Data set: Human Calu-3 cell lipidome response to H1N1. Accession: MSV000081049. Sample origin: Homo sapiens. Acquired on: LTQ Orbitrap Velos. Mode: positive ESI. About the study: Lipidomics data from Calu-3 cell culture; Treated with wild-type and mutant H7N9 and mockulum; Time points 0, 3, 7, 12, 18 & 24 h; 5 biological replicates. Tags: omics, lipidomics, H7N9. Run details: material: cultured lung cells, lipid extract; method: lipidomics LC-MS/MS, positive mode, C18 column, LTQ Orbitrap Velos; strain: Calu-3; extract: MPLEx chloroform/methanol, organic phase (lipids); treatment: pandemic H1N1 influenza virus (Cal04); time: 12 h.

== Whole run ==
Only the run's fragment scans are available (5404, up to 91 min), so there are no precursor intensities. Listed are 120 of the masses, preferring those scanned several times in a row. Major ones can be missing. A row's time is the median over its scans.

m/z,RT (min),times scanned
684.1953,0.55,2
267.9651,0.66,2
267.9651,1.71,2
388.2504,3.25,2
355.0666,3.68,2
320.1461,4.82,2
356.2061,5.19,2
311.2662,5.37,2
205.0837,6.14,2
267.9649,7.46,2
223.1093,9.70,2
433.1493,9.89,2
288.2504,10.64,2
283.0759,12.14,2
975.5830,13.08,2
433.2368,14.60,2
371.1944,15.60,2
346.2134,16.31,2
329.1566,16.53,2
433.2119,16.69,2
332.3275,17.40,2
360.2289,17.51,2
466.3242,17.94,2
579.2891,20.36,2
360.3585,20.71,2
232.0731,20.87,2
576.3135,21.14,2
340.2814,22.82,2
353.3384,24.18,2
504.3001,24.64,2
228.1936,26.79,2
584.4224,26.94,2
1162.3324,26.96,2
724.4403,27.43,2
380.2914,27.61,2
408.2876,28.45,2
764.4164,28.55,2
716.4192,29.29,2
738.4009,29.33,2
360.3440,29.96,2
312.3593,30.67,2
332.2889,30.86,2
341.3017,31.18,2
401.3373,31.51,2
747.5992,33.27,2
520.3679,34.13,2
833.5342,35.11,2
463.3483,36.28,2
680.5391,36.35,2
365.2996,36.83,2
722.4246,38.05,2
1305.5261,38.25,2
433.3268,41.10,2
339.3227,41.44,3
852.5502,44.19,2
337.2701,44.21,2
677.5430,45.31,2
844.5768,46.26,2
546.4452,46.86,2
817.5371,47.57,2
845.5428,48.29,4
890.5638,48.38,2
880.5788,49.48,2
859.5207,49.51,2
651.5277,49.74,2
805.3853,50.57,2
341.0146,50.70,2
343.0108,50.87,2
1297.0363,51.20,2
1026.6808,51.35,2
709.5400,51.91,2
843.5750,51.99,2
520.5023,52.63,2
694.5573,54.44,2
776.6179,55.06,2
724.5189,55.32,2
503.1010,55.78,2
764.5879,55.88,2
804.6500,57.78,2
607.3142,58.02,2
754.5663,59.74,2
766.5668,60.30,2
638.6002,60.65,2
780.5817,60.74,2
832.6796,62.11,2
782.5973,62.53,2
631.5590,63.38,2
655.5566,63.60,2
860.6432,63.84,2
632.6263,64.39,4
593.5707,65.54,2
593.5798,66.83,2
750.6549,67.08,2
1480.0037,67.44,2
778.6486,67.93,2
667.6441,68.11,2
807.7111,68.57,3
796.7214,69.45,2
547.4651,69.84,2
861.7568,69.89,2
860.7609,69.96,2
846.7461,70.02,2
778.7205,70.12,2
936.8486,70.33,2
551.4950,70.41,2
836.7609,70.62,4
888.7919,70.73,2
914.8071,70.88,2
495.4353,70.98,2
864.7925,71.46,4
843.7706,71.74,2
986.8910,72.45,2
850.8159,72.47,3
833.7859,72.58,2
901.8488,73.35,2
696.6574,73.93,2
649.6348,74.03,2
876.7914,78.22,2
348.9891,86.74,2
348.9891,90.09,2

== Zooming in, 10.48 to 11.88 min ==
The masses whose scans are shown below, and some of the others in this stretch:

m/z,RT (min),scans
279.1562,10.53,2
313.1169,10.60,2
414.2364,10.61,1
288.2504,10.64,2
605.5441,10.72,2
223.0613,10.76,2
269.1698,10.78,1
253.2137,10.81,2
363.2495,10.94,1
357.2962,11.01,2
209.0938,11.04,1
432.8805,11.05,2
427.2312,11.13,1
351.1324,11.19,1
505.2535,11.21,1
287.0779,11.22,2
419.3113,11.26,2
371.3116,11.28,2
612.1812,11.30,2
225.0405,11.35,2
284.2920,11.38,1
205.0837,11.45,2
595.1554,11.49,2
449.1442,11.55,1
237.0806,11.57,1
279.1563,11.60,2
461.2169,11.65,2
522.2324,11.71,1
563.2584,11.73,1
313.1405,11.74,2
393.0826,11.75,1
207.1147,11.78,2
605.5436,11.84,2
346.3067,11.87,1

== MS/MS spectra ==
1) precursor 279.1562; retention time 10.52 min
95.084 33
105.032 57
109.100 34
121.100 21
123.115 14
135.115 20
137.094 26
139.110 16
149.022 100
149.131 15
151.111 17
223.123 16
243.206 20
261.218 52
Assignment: C16H23O4+; most likely C16H22O4 as [M+H]+. No structure assigned. Estimated probability 0.84.
Candidates for C16H22O4 [M+H]+, with the chance of each:
  Dibutyl phthalate, CCCCOC(=O)c1ccccc1C(=O)OCCCC: 0.10
  Octyl hydrogen phthalate, CCCCCCCCOC(=O)c1ccccc1C(=O)O: 0.03
  none of these: 0.87
Peak assignments:
  149.131 C11H17+
  149.022 C8H5O3+
  139.110 C9H15O+
  137.094 C9H13O+
  135.115 C10H15+
  123.115 C9H15+
  121.100 C9H13+
  109.100 C8H13+
  105.032 C7H5O+
  95.084 C7H11+

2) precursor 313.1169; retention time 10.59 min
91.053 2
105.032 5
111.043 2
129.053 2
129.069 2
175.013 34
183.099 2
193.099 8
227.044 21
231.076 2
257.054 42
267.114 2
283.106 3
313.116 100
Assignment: Losses from the precursor: C4H8 to 257.054. By mass alone: 129.069 C10H9+, 111.043 C6H7O2+. Candidate ion formulas, none certain: C15H22O5P+ 0.49; C16H22ClO4+ 0.38; C20H18NaO2+ 0.08. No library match.

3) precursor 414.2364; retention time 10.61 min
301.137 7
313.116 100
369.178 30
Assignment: Losses from the precursor: C2H7N to 369.178. Candidate ion formulas, none certain: C21H37NO5P+ 0.26. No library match.

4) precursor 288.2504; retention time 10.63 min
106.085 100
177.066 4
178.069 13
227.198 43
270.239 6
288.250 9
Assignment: Likely Lauryl diethanolamide, CCCCCCCCCCCC(=O)N(CCO)CCO or a close isomer (C16H33NO3, [M+H]+). Estimated probability 0.83. Likely class: Fatty Acyls.
Candidates for C16H33NO3 [M+H]+, with the chance of each:
  Lauryl diethanolamide, CCCCCCCCCCCC(=O)N(CCO)CCO: 0.43
  none of these: 0.57
Peak assignments:
  288.250 C16H34NO3+ precursor
  270.239 C16H32NO2+ (loss of H2O)
  227.198 C14H27O2+ (loss of C2H7NO)
  106.085 C4H12NO2+

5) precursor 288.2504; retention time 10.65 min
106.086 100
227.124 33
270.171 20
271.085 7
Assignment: [M+H]+ of C16H33NO3; a weak lead is Lauryl diethanolamide, CCCCCCCCCCCC(=O)N(CCO)CCO or something close to it. Estimated probability 0.56.
Peak assignments:
  106.086 C4H12NO2+

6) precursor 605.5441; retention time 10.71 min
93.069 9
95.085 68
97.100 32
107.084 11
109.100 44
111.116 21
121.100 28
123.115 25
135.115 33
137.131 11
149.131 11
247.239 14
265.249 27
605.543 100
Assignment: Composition C39H73O4+; not identified further. Estimated probability 0.96.
Peak assignments:
  605.543 C39H73O4+ precursor
  265.249 C18H33O+
  247.239 C18H31+
  149.131 C11H17+
  137.131 C10H17+
  135.115 C10H15+
  123.115 C9H15+
  121.100 C9H13+
  111.116 C8H15+
  109.100 C8H13+
  107.084 C8H11+
  97.100 C7H13+
  95.085 C7H11+
  93.069 C7H9+

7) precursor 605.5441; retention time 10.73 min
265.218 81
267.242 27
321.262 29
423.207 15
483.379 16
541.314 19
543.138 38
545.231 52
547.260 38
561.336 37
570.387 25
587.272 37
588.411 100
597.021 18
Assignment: Composition C39H73O4+; not identified further. A better scan would help confirm this. Some main peaks are unassigned, so the spectrum may be mixed.

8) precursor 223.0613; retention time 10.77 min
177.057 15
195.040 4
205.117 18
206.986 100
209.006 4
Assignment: Likely siloxane background ion. A better scan would help confirm this. Estimated probability 0.93.

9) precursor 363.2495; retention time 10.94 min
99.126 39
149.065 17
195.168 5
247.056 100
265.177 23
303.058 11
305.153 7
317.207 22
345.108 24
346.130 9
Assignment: Best ion formula, uncertain: C22H35O4+. Some main peaks are unassigned, so the spectrum may be mixed.

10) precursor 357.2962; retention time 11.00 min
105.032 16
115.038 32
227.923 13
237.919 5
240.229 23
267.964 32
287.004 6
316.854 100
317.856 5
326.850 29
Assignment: Best ion formula, uncertain: C21H41O4+. Some main peaks are unassigned, so the spectrum may be mixed.

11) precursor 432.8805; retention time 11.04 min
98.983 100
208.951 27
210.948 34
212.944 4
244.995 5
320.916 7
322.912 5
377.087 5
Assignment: Likely inorganic or metal-containing ion. Estimated probability 0.80.

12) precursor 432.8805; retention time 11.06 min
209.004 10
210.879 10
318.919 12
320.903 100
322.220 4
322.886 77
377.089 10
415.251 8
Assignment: Likely inorganic or metal-containing ion. A better scan would help confirm this. Estimated probability 0.78.

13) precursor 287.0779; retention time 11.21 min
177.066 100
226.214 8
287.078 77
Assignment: Best ion formula, uncertain: C9H21O6P2+. Estimated probability 0.67.
Candidates for C9H20O6P2 [M+H]+, with the chance of each:
  CCC1(COP(C)(=O)OC)COP(C)(=O)OC1: 0.29
  none of these: 0.71
Peak assignments:
  287.078 C9H21O6P2+ precursor
  177.066 C7H14O3P+

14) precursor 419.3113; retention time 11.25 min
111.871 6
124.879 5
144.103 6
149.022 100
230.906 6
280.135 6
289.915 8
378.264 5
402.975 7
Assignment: C26H43O4+; most likely C26H42O4 as [M+H]+. No structure assigned. Estimated probability 0.86.
Candidates for C26H42O4 [M+H]+, with the chance of each:
  Diisononyl phthalate, CC(C)CCCCCCOC(=O)c1ccccc1C(=O)OCCCCCCC(C)C: 0.18
  Octyl decyl phthalate, CCCCCCCCCCOC(=O)c1ccccc1C(=O)OCCCCCCCC: 0.05
  2-O-(5-methylhexyl) 1-O-undecyl benzene-1,2-dicarboxylate, CCCCCCCCCCCOC(=O)c1ccccc1C(=O)OCCCCC(C)C: 0.04
  2-O-butan-2-yl 1-O-tetradecyl benzene-1,2-dicarboxylate, CCCCCCCCCCCCCCOC(=O)c1ccccc1C(=O)OC(C)CC: 0.04
  1-O-dodecyl 2-O-(4-methylpentyl) benzene-1,2-dicarboxylate, CCCCCCCCCCCCOC(=O)c1ccccc1C(=O)OCCCC(C)C: 0.03
  none of these: 0.66
Peak assignments:
  149.022 C8H5O3+

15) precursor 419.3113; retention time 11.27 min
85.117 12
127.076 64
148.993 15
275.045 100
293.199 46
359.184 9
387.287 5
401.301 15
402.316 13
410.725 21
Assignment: Best ion formula, uncertain: C26H43O4+. Some main peaks are unassigned, so the spectrum may be mixed.

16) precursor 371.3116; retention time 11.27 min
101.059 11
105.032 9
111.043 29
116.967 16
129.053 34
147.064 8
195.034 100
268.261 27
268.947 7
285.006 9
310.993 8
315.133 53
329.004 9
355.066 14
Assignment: C22H43O4+; most likely C22H42O4 as [M+H]+. No structure assigned. Some main peaks are unassigned, so the spectrum may be mixed.

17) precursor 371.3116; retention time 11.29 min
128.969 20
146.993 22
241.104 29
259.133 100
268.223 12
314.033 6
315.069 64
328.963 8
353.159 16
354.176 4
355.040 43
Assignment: Best ion formula, uncertain: C22H43O4+. A better scan would help confirm this. Some main peaks are unassigned, so the spectrum may be mixed.

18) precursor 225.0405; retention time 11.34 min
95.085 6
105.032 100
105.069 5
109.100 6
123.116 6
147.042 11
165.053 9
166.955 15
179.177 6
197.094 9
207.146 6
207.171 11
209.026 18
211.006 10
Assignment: No formula scored well. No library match.

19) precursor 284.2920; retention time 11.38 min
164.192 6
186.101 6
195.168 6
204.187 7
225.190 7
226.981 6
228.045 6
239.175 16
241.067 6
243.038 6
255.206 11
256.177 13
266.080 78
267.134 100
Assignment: Best ion formula, uncertain: C18H38NO+. Some main peaks are unassigned, so the spectrum may be mixed.

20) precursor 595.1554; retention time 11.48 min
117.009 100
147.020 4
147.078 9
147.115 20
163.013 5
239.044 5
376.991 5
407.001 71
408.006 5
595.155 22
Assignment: By mass alone: 147.115 C11H15+, 147.078 C10H11O+. No formula scored well. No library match.

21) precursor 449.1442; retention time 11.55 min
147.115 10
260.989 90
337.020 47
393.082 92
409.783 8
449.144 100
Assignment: Losses from the precursor: C4H8 to 393.082. By mass alone: 147.115 C11H15+. Candidate ion formulas, none certain: C20H25N4O6S+ 0.14. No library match.

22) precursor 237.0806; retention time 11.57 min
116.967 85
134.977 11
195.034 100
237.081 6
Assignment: Likely inorganic or metal-containing ion. Estimated probability 0.93.

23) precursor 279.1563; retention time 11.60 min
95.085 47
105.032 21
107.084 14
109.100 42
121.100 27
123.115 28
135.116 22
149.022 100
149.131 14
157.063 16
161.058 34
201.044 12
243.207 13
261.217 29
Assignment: C16H23O4+; most likely C16H22O4 as [M+H]+. No structure assigned. Estimated probability 0.91.
Peak assignments:
  161.058 C10H9O2+
  149.131 C11H17+
  149.022 C8H5O3+
  135.116 C10H15+
  123.115 C9H15+
  121.100 C9H13+
  109.100 C8H13+
  107.084 C8H11+
  105.032 C7H5O+
  95.085 C7H11+

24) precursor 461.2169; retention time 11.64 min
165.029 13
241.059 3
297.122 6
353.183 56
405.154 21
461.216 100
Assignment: Losses from the precursor: C4H8 to 405.154. Candidate ion formulas, none certain: C22H39O6P2+ 0.36. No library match.

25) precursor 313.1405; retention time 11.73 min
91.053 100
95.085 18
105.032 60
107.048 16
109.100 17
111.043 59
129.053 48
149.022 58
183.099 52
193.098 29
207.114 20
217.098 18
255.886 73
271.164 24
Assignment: C19H21O4+; most likely C19H20O4 as [M+H]+. No structure assigned. Estimated probability 0.91.
Peak assignments:
  207.114 C16H15+
  193.098 C15H13+
  183.099 C10H15O3+
  149.022 C8H5O3+
  129.053 C6H9O3+
  111.043 C6H7O2+
  109.100 C8H13+
  107.048 C7H7O+
  105.032 C7H5O+
  95.085 C7H11+
  91.053 C7H7+

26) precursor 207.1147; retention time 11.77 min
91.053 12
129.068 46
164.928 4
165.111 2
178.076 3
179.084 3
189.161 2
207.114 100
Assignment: Composition C16H15+; not identified further. Estimated probability 1.00.
Peak assignments:
  207.114 C16H15+ precursor
  179.084 C14H11+ (loss of C2H4)
  129.068 C10H9+ (loss of C6H6)
  91.053 C7H7+

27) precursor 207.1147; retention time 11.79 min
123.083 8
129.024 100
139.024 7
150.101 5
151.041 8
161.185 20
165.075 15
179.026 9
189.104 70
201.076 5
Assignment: Composition C16H15+; not identified further. A better scan would help confirm this. Some main peaks are unassigned, so the spectrum may be mixed.

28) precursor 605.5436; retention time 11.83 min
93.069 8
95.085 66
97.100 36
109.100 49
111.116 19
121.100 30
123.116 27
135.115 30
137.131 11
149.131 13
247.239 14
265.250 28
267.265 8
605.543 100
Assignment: Composition C39H73O4+; not identified further. Estimated probability 0.96.
Peak assignments:
  605.543 C39H73O4+ precursor
  267.265 C18H35O+
  265.250 C18H33O+
  247.239 C18H31+
  149.131 C11H17+
  137.131 C10H17+
  135.115 C10H15+
  123.116 C9H15+
  121.100 C9H13+
  111.116 C8H15+
  109.100 C8H13+
  97.100 C7H13+
  95.085 C7H11+
  93.069 C7H9+

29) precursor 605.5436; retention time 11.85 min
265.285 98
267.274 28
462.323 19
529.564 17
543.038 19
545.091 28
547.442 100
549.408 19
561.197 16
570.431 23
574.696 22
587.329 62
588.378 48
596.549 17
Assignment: Composition C39H73O4+; not identified further. A better scan would help confirm this. Some main peaks are unassigned, so the spectrum may be mixed.

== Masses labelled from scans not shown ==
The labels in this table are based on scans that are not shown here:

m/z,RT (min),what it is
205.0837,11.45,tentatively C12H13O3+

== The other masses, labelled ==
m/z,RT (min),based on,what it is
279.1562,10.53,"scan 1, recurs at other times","probably C16H22O4 [M+H]+ (perhaps background, or a peak's tail)"
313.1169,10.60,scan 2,unknown
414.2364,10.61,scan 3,unknown
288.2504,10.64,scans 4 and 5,"likely Lauryl diethanolamide or an isomer, C16H33NO3 [M+H]+, usually a lab contaminant"
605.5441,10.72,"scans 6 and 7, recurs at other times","C39H73O4+ (perhaps background, or a peak's tail)"
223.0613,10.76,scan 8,probably a siloxane background ion
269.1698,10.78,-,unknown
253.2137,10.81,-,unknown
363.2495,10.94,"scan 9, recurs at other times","tentatively C22H35O4+ (the spectrum may be mixed) (perhaps background, or a peak's tail)"
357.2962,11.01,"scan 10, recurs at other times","tentatively C21H41O4+ (the spectrum may be mixed) (perhaps background, or a peak's tail)"
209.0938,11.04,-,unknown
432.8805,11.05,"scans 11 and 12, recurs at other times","probably an inorganic or metal-containing ion (perhaps background, or a peak's tail)"
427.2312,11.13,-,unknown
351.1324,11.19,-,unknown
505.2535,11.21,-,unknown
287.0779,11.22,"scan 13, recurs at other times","tentatively C9H21O6P2+ (perhaps background, or a peak's tail)"
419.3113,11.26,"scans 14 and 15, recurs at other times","probably C26H42O4 [M+H]+ (perhaps background, or a peak's tail)"
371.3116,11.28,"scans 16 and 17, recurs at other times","probably C22H42O4 [M+H]+ (the spectrum may be mixed) (perhaps background, or a peak's tail)"
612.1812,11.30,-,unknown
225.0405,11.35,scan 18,unknown
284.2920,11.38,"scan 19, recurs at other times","tentatively C18H38NO+ (the spectrum may be mixed) (perhaps background, or a peak's tail)"
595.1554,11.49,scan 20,unknown
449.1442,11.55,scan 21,unknown
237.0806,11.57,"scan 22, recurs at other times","probably an inorganic or metal-containing ion (perhaps background, or a peak's tail)"
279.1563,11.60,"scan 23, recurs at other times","probably C16H22O4 [M+H]+ (perhaps background, or a peak's tail)"
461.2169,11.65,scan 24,unknown
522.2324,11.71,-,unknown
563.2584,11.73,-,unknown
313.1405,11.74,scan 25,probably C19H20O4 [M+H]+
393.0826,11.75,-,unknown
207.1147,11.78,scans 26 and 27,C16H15+
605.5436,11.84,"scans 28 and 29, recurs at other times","C39H73O4+ (perhaps background, or a peak's tail)"
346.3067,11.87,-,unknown